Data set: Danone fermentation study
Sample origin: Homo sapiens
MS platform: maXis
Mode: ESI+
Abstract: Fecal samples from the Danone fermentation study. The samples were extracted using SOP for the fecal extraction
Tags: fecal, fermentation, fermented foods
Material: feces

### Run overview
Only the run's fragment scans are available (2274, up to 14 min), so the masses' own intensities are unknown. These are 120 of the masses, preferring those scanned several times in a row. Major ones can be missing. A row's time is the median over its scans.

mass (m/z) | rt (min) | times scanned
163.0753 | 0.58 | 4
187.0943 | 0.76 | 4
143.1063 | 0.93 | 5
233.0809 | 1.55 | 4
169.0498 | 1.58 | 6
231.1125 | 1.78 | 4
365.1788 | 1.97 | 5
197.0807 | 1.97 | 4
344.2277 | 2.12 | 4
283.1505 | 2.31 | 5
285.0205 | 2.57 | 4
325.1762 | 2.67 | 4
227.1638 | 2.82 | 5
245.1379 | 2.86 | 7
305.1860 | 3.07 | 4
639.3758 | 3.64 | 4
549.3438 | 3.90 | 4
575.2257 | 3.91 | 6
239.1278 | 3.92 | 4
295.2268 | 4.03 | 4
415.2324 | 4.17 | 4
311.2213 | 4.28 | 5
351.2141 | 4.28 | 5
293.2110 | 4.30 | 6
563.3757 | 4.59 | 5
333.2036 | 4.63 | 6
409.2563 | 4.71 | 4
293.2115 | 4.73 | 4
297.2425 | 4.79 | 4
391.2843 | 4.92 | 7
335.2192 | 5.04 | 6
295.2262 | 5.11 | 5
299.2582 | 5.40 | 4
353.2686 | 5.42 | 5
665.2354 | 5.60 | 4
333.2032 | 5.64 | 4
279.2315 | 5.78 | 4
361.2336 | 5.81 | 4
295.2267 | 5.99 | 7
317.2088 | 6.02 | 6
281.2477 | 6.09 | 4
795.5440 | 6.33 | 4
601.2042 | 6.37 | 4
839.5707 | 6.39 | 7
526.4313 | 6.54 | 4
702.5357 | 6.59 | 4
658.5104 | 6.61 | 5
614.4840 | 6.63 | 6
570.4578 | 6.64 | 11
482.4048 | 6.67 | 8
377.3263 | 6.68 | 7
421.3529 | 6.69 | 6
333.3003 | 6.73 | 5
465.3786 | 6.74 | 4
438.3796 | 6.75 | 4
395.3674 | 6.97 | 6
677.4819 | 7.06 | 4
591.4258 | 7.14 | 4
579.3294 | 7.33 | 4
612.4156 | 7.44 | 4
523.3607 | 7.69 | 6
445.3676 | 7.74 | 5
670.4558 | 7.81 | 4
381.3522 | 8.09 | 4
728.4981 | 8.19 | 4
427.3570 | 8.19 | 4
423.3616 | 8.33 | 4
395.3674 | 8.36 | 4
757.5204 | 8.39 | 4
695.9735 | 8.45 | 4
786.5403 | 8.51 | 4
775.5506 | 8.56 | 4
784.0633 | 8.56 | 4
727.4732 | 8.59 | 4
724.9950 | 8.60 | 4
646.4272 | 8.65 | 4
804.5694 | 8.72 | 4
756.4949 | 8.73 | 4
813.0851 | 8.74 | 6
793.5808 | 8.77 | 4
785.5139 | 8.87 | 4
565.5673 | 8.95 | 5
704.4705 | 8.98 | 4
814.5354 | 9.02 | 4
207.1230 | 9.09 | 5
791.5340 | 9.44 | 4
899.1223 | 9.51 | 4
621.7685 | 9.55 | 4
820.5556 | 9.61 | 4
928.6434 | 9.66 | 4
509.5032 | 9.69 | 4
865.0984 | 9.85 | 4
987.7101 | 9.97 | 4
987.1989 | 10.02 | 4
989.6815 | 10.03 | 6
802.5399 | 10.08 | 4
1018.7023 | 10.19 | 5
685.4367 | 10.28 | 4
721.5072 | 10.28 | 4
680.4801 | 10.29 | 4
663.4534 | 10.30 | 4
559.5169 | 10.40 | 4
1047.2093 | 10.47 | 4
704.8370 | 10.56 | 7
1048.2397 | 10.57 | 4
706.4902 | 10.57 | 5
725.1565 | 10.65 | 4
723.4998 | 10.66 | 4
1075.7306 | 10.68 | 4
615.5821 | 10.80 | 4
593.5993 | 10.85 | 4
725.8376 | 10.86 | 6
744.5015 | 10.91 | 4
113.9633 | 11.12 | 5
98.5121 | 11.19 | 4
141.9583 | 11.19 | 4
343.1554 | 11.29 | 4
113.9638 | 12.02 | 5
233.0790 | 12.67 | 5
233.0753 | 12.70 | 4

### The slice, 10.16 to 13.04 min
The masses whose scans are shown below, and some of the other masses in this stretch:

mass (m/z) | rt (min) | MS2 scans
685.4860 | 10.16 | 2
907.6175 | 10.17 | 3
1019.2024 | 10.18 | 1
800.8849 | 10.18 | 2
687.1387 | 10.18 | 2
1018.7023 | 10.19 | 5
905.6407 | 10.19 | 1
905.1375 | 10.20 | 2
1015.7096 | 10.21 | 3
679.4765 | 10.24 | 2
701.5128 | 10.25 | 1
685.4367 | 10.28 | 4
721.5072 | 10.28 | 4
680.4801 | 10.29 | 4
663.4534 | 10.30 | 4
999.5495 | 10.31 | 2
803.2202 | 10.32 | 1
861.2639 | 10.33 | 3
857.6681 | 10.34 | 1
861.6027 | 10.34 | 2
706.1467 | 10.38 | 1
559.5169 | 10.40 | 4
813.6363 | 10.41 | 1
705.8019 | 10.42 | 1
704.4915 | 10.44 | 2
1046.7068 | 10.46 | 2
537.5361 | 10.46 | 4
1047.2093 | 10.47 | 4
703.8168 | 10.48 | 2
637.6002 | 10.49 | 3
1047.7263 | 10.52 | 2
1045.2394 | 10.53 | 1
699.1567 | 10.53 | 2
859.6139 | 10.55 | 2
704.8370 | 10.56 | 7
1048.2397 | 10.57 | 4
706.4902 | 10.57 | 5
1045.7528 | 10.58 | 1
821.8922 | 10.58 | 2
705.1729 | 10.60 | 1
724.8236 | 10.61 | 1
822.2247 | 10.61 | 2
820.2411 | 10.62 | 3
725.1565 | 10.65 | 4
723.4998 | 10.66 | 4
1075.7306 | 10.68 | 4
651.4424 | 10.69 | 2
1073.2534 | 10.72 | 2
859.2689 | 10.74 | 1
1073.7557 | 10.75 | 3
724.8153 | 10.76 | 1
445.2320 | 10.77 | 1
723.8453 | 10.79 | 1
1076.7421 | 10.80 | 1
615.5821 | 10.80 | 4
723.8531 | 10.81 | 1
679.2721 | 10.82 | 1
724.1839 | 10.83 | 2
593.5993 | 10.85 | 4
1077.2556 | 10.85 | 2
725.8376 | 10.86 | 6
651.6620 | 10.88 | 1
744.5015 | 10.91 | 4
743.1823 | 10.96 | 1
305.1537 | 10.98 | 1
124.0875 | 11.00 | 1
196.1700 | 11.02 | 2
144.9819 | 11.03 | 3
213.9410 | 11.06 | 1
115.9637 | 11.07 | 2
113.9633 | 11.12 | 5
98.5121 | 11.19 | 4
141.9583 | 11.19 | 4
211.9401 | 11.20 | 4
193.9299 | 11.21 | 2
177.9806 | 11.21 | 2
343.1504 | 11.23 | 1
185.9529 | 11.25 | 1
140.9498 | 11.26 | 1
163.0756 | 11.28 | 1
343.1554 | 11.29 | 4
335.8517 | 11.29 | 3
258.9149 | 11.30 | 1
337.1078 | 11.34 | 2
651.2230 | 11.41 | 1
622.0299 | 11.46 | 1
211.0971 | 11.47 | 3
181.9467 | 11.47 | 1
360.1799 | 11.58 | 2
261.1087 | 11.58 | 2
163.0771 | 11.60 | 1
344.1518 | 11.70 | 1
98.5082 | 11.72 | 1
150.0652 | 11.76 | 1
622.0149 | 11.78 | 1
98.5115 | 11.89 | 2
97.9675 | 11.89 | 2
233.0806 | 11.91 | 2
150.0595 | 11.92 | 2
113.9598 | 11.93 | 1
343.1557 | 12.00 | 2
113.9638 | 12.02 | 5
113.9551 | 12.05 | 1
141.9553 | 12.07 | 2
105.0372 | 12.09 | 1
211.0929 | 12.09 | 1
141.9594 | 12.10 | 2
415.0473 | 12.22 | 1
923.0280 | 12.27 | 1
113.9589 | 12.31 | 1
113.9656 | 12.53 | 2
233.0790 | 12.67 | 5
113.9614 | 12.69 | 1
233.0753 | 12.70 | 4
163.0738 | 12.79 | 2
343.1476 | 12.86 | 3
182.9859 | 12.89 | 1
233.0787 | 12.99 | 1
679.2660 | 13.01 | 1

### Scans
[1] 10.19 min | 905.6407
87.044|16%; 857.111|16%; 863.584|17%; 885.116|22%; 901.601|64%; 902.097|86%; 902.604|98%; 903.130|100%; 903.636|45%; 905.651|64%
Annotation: Fragments with one fitting formula: 87.044 C4H7O2+.

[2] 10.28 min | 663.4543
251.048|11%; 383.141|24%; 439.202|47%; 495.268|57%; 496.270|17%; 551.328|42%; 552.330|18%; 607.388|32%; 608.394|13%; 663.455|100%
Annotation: Neutral formula C42H63O4P ([M+H]+); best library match Tris(2,4-di-tert-butylphenyl)phosphate, SMILES CC(C)(C)c1ccc(OP(=O)(Oc2ccc(C(C)(C)C)cc2C(C)(C)C)Oc2ccc(C(C)(C)C)cc2C(C)(C)C)c(C(C)(C)C)c1.
Assigned peaks: 663.455 precursor | 607.388 C38H56O4P+ (C4H8 lost) | 551.328 C34H48O4P+ | 439.202 C26H32O4P+ | 383.141 C22H24O4P+

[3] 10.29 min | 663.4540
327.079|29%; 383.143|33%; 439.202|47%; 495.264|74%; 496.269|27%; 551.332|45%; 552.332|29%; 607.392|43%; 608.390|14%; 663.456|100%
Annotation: Neutral formula C42H63O4P ([M+H]+); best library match Tris(2,4-di-tert-butylphenyl)phosphate, SMILES CC(C)(C)c1ccc(OP(=O)(Oc2ccc(C(C)(C)C)cc2C(C)(C)C)Oc2ccc(C(C)(C)C)cc2C(C)(C)C)c(C(C)(C)C)c1. (Organic acids and derivatives / Organic phosphoric acids and derivatives).
Assigned peaks: 663.456 precursor | 607.392 C38H56O4P+ (C4H8 lost) | 495.264 C30H40O4P+ | 439.202 C26H32O4P+

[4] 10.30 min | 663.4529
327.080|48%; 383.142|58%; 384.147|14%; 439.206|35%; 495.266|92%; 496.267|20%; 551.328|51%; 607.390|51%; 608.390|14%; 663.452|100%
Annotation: Formula C42H63O4P, ion [M+H]+. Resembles Tris(2,4-di-tert-butylphenyl)phosphate (CC(C)(C)c1ccc(OP(=O)(Oc2ccc(C(C)(C)C)cc2C(C)(C)C)Oc2ccc(C(C)(C)C)cc2C(C)(C)C)c(C(C)(C)C)c1) but not peak for peak; possibly an isomer.
Assigned peaks: 663.452 precursor | 607.390 C38H56O4P+ (C4H8 lost) | 551.328 C34H48O4P+ | 495.266 C30H40O4P+ | 383.142 C22H24O4P+

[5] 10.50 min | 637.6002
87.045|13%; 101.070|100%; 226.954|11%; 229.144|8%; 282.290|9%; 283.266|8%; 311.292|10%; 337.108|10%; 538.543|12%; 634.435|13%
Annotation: Reads as inorganic or metal-containing ion. This scan alone may not settle the call. Estimated probability 0.78.

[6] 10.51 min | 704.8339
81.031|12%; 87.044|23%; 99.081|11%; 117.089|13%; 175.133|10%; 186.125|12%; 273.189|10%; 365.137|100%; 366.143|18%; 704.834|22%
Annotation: Fragments with one fitting formula: 87.044 C4H7O2+.

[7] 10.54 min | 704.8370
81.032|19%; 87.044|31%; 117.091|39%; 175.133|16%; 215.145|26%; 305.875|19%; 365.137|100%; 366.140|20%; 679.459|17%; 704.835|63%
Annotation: Fragments with one fitting formula: 117.091 C6H13O2+, 87.044 C4H7O2+.

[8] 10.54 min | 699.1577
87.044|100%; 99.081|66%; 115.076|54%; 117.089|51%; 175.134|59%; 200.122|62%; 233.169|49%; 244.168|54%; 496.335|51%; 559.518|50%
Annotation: Fragments with one fitting formula: 99.081 C6H11O+, 87.044 C4H7O2+.

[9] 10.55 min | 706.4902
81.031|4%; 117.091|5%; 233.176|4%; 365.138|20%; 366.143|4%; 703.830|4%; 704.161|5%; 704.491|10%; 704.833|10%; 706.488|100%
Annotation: Fragments with one fitting formula: 117.091 C6H13O2+.

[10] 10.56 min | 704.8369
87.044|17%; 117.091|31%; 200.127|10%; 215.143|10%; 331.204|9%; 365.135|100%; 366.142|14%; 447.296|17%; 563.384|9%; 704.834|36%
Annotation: Fragments with one fitting formula: 117.091 C6H13O2+, 87.044 C4H7O2+.

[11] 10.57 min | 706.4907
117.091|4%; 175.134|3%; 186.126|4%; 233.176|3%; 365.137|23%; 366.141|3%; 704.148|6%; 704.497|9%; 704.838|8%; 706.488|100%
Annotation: Fragments with one fitting formula: 117.091 C6H13O2+.

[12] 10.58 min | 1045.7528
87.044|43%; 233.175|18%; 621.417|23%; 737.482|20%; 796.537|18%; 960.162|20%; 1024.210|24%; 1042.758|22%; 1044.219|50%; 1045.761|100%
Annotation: Fragments with one fitting formula: 87.044 C4H7O2+.

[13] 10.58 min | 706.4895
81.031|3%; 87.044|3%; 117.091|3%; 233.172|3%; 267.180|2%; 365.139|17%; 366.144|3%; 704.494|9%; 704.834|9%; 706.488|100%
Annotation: Fragments with one fitting formula: 117.091 C6H13O2+, 87.044 C4H7O2+.

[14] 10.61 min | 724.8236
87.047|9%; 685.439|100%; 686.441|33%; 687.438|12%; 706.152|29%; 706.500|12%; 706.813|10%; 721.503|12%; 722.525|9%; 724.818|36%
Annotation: Losses from the precursor: H2O to 706.813.

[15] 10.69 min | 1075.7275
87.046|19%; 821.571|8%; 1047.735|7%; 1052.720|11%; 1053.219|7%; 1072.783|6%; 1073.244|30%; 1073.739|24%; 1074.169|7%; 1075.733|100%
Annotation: No confident match or formula.

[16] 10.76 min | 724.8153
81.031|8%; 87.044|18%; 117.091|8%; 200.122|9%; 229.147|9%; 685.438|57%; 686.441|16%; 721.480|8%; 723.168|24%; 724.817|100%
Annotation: Fragments with one fitting formula: 117.091 C6H13O2+, 87.044 C4H7O2+.

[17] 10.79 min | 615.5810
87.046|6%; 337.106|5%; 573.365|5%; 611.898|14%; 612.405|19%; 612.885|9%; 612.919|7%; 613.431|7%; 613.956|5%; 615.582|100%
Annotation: Tentative composition C38H76N2NaO2+. Another ion of the same compound would help confirm this.

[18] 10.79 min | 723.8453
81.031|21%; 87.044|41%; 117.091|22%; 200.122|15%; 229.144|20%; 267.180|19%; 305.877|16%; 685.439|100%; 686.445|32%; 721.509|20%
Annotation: Fragments with one fitting formula: 117.091 C6H13O2+, 87.044 C4H7O2+.

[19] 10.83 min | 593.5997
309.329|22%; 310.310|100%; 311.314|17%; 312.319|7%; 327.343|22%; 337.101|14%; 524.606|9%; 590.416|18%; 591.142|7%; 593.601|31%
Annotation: [M+H]+ of C38H76N2O2; a weak lead is CCCCCCCCCCCCCCCCCC(=O)NCCNC(=O)CCCCCCCCCCCCCCCCC or something close to it. This scan alone may not settle the call. Estimated probability 0.62.
Assigned peaks: 593.601 precursor | 310.310 C20H40NO+

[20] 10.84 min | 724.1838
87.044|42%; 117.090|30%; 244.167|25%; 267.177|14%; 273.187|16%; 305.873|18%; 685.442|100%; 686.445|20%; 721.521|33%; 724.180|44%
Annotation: Fragments with one fitting formula: 87.044 C4H7O2+.

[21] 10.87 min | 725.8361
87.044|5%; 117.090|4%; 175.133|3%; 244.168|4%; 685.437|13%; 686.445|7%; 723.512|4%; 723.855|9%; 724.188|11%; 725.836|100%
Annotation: Fragments with one fitting formula: 87.044 C4H7O2+.

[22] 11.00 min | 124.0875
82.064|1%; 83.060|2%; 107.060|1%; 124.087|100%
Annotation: Ion formula C6H10N3+; adduct and structure open. Estimated probability 1.00. Class: Diazines.
Assigned peaks: 124.087 precursor | 107.060 C6H7N2+ (NH3 lost) | 83.060 C4H7N2+ (C2H3N lost) | 82.064 C5H8N+ (CH2N2 lost)

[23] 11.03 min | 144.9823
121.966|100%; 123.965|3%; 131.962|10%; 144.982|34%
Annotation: Reads as inorganic or metal-containing ion. Estimated probability 0.80.

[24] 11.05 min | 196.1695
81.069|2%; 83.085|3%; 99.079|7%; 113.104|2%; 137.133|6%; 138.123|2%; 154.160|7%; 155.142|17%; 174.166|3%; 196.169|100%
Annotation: Ion formula C12H22NO+; adduct and structure open. This scan alone may not settle the call. Estimated probability 0.96.
Assigned peaks: 196.169 precursor | 155.142 C10H19O+ (C2H3N lost) | 154.160 C10H20N+ (C2H2O lost) | 137.133 C10H17+ (C2H5NO lost) | 83.085 C6H11+ | 81.069 C6H9+

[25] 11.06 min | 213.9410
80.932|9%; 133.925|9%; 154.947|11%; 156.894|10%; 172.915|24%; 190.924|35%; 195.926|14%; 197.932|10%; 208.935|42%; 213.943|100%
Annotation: Reads as inorganic or metal-containing ion. Estimated probability 0.65.

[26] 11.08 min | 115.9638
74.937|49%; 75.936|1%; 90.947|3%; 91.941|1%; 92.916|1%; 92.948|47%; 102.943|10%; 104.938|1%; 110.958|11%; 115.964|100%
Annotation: Reads as inorganic or metal-containing ion. Estimated probability 0.80.

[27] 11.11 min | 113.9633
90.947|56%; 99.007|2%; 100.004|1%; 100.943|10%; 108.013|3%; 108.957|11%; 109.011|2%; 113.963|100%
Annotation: Reads as inorganic or metal-containing ion. Estimated probability 0.80.

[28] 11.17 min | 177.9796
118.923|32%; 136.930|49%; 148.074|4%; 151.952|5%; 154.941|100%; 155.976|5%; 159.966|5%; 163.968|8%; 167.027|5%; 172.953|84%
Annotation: Reads as inorganic or metal-containing ion. Estimated probability 0.80.

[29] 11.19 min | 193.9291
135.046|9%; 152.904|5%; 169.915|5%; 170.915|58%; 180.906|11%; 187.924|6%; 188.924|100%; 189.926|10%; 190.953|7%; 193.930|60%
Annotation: Reads as inorganic or metal-containing ion. Estimated probability 0.80.

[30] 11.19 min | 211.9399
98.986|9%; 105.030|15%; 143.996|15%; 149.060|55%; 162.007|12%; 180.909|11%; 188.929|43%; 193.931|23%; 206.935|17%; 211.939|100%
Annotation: Reads as inorganic or metal-containing ion. Estimated probability 0.65.

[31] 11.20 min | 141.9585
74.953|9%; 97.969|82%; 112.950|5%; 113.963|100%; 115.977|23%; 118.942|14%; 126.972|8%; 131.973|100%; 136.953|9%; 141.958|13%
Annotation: Reads as inorganic or metal-containing ion. Estimated probability 0.80.

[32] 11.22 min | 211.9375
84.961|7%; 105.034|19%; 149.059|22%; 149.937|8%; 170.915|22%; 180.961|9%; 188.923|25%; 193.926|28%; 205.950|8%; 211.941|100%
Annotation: Reads as inorganic or metal-containing ion. Estimated probability 0.65.

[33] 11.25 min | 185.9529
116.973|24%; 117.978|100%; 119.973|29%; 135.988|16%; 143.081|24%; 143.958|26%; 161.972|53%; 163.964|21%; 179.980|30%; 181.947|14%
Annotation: Reads as inorganic or metal-containing ion. Estimated probability 0.65.

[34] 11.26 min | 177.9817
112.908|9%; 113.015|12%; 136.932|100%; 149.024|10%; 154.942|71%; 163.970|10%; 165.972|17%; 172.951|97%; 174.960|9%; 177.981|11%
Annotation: Reads as inorganic or metal-containing ion. Estimated probability 0.80.

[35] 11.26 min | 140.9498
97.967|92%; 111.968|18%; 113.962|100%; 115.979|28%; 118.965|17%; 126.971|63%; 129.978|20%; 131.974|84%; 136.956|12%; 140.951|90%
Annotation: Reads as inorganic or metal-containing ion. Estimated probability 0.80.

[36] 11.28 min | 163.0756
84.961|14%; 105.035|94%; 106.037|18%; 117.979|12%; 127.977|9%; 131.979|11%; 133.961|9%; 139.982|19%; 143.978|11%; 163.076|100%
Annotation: Likely formula C10H10O2 ([M+H]+, ion C10H11O2+). Much of the strong signal is not assigned to this ion.

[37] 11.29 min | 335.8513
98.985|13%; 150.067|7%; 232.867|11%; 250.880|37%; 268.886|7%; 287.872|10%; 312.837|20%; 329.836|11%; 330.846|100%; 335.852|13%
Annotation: Reads as inorganic or metal-containing ion. Estimated probability 0.65.

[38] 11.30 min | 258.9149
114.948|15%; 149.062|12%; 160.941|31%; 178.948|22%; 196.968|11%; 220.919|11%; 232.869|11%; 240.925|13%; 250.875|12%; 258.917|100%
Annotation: Reads as inorganic or metal-containing ion. Estimated probability 0.65.

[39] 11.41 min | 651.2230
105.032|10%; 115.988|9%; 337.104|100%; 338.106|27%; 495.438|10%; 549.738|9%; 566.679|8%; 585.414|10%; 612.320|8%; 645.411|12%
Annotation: Tentative composition C36H36NaO10+. This scan alone may not settle the call. Estimated probability 0.78.
Assigned peaks: 337.104 C18H18NaO5+

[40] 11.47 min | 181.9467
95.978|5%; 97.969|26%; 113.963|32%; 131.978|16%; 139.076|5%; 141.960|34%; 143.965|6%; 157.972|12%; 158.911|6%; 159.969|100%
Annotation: Reads as inorganic or metal-containing ion. Estimated probability 0.80.

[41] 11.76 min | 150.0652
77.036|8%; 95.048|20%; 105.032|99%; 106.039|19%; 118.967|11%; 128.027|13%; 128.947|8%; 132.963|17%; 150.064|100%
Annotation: Likely formula C7H7N3O ([M+H]+, ion C7H8N3O+). Estimated probability 0.75.
Assigned peaks: 106.039 C5H4N3+ (C2H4O lost) | 95.048 C6H7O+ (CHN3 lost)

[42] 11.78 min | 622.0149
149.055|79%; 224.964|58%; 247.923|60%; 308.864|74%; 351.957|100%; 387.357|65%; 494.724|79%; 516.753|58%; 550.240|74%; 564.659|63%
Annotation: Reads as inorganic or metal-containing ion. Estimated probability 0.65.

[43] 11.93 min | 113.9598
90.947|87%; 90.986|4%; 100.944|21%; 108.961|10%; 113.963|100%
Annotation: Reads as inorganic or metal-containing ion. This scan alone may not settle the call. Estimated probability 0.78.

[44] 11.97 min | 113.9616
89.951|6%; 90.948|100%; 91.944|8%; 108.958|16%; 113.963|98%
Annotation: Reads as inorganic or metal-containing ion. Estimated probability 0.80.

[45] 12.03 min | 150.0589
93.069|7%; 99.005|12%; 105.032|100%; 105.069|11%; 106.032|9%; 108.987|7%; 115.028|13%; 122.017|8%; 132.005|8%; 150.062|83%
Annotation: No confident match or formula.

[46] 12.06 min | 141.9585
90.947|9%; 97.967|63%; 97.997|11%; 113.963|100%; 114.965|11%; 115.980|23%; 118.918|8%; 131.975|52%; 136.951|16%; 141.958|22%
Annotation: Reads as inorganic or metal-containing ion. Estimated probability 0.80.

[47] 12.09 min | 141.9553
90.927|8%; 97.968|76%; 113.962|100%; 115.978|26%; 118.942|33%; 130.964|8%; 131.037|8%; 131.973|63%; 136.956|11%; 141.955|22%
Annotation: Reads as inorganic or metal-containing ion. Estimated probability 0.80.

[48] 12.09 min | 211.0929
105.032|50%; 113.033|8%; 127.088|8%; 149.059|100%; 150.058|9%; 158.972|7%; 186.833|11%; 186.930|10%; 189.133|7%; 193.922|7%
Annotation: Tentative composition C9H16NaO4+. This scan alone may not settle the call.

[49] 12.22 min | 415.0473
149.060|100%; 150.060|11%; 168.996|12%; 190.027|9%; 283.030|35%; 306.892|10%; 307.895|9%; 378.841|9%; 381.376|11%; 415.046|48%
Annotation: Likely formula C15H15ClN4O6S ([M+H]+, ion C15H16ClN4O6S+). Estimated probability 0.74.
Assigned peaks: 415.046 precursor | 283.030 C12H12ClN2O2S+ | 168.996 C7H5O3S+ | 149.060 C9H9O2+
Candidates for C15H15ClN4O6S [M+H]+, with the chance of each: CCOC(=O)c1ccccc1S(=O)(=O)NC(=O)Nc1nc(Cl)cc(OC)n1 0.47 | other 0.53

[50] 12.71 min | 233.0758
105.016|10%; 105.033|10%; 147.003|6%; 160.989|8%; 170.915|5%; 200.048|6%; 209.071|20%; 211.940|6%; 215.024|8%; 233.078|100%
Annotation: Unassigned.

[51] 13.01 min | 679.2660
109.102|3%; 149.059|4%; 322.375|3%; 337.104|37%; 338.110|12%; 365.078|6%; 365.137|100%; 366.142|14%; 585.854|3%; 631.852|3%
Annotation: Formula candidates: C27H43N4O16+, score 0.29.

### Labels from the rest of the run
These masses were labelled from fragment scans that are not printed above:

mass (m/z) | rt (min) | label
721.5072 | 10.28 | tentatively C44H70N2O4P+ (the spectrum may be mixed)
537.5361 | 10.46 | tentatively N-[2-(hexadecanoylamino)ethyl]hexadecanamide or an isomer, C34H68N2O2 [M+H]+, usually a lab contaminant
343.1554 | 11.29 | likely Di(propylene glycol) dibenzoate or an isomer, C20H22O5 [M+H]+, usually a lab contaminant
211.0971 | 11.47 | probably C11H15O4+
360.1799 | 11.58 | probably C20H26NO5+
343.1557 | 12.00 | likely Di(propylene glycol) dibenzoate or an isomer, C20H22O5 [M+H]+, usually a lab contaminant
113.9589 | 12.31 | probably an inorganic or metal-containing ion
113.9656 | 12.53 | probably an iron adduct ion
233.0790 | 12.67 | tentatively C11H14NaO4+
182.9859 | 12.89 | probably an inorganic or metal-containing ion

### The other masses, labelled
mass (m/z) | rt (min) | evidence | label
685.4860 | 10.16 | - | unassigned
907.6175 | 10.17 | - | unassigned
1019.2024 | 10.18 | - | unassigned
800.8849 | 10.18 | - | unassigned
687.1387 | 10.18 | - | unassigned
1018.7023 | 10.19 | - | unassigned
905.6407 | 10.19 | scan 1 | unassigned
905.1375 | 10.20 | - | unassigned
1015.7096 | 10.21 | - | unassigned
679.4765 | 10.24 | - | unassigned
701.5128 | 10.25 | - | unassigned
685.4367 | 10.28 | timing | probably [M+Na]+ of the molecule that gives 663.4534 (putatively Tris(2,4-di-tert-butylphenyl)phosphate), usually a lab contaminant
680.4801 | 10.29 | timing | probably [M+NH4]+ of the molecule that gives 663.4534 (putatively Tris(2,4-di-tert-butylphenyl)phosphate), usually a lab contaminant
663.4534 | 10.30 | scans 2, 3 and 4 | putatively Tris(2,4-di-tert-butylphenyl)phosphate, C42H63O4P [M+H]+, usually a lab contaminant
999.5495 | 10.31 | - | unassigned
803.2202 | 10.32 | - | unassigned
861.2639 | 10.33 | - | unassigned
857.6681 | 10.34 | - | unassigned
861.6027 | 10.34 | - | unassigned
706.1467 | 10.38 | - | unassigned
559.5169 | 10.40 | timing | probably [M+Na]+ of the molecule that gives 537.5361 (tentatively N-[2-(hexadecanoylamino)ethyl]hexadecanamide or an isomer), usually a lab contaminant
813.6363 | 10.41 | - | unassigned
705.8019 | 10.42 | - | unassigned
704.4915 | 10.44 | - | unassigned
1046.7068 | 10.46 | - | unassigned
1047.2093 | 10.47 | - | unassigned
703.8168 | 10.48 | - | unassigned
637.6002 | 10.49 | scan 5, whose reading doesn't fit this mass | unassigned
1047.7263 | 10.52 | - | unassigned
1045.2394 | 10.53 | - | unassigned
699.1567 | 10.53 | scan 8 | unassigned
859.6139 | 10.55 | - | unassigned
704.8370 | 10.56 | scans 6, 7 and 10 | unassigned
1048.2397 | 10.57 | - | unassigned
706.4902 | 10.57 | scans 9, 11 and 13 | unassigned
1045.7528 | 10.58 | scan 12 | unassigned
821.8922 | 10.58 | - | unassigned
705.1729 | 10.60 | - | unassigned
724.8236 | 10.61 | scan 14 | unassigned
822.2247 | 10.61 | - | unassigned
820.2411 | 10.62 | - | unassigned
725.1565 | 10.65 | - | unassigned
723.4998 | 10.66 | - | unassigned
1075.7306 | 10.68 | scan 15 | unassigned
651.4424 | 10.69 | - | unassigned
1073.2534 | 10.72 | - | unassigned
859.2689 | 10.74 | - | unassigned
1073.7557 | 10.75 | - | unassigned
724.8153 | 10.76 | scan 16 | unassigned
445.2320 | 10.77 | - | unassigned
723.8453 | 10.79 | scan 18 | unassigned
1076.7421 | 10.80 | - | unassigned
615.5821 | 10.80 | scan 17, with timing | probably [M+Na]+ of the molecule that gives 593.5993 (C38H76N2O2), usually a lab contaminant
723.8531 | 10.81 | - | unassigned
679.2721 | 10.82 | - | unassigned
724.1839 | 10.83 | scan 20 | unassigned
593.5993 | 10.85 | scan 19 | tentatively CCCCCCCCCCCCCCCCCC(=O)NCCNC(=O)CCCCCCCCCCCCCCCCC or an isomer, C38H76N2O2 [M+H]+, usually a lab contaminant
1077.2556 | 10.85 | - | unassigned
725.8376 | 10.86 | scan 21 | unassigned
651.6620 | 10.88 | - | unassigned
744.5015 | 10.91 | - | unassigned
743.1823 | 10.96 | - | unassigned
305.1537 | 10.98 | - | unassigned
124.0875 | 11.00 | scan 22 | C6H10N3+
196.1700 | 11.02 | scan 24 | probably C12H22NO+
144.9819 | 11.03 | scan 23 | probably an inorganic or metal-containing ion
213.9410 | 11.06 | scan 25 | probably an inorganic or metal-containing ion
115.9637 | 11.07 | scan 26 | probably an inorganic or metal-containing ion
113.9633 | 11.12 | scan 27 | probably an inorganic or metal-containing ion
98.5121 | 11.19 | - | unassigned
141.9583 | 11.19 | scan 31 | probably an inorganic or metal-containing ion
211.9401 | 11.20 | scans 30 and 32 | probably an inorganic or metal-containing ion
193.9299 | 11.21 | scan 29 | probably an inorganic or metal-containing ion
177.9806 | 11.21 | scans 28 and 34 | probably an inorganic or metal-containing ion
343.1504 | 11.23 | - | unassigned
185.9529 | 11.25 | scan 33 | probably an inorganic or metal-containing ion
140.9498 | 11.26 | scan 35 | probably an inorganic or metal-containing ion
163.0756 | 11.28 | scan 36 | probably C10H10O2 [M+H]+ (the spectrum may be mixed)
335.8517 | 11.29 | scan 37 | probably an inorganic or metal-containing ion
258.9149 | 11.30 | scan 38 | probably an inorganic or metal-containing ion
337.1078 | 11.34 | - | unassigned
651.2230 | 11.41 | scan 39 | tentatively C36H36NaO10+
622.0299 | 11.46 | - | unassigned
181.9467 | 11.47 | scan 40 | probably an inorganic or metal-containing ion
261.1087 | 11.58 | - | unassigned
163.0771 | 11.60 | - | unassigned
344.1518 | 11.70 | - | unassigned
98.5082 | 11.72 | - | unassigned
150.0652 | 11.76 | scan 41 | probably C7H7N3O [M+H]+
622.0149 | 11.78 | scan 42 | probably an inorganic or metal-containing ion
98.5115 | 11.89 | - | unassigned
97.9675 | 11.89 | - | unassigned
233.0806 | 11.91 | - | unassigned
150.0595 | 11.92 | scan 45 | unassigned
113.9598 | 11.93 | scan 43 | probably an inorganic or metal-containing ion
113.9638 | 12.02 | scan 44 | probably an inorganic or metal-containing ion
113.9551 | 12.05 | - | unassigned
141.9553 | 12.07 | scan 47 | probably an inorganic or metal-containing ion
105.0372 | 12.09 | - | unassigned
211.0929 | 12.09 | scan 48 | tentatively C9H16NaO4+
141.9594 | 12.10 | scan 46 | probably an inorganic or metal-containing ion
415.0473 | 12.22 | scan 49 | probably C15H15ClN4O6S [M+H]+
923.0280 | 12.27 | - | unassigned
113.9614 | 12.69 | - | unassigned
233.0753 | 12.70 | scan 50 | unassigned
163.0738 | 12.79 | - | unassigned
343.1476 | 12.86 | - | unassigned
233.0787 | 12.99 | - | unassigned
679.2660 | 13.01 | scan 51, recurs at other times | unassigned (perhaps background, or a peak's tail)

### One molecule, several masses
- At 10.30 min, 3 masses probably come from one molecule, putatively Tris(2,4-di-tert-butylphenyl)phosphate (C42H63O4P), usually a lab contaminant: 663.4534 [M+H]+, 685.4367 [M+Na]+ and 680.4801 [M+NH4]+.
- At 10.46 min, 2 masses probably come from one molecule, tentatively N-[2-(hexadecanoylamino)ethyl]hexadecanamide or an isomer (C34H68N2O2), usually a lab contaminant: 537.5361 [M+H]+ and 559.5169 [M+Na]+.
- At 10.85 min, 2 masses probably come from one molecule, tentatively CCCCCCCCCCCCCCCCCC(=O)NCCNC(=O)CCCCCCCCCCCCCCCCC or an isomer (C38H76N2O2), usually a lab contaminant: 593.5993 [M+H]+ and 615.5821 [M+Na]+.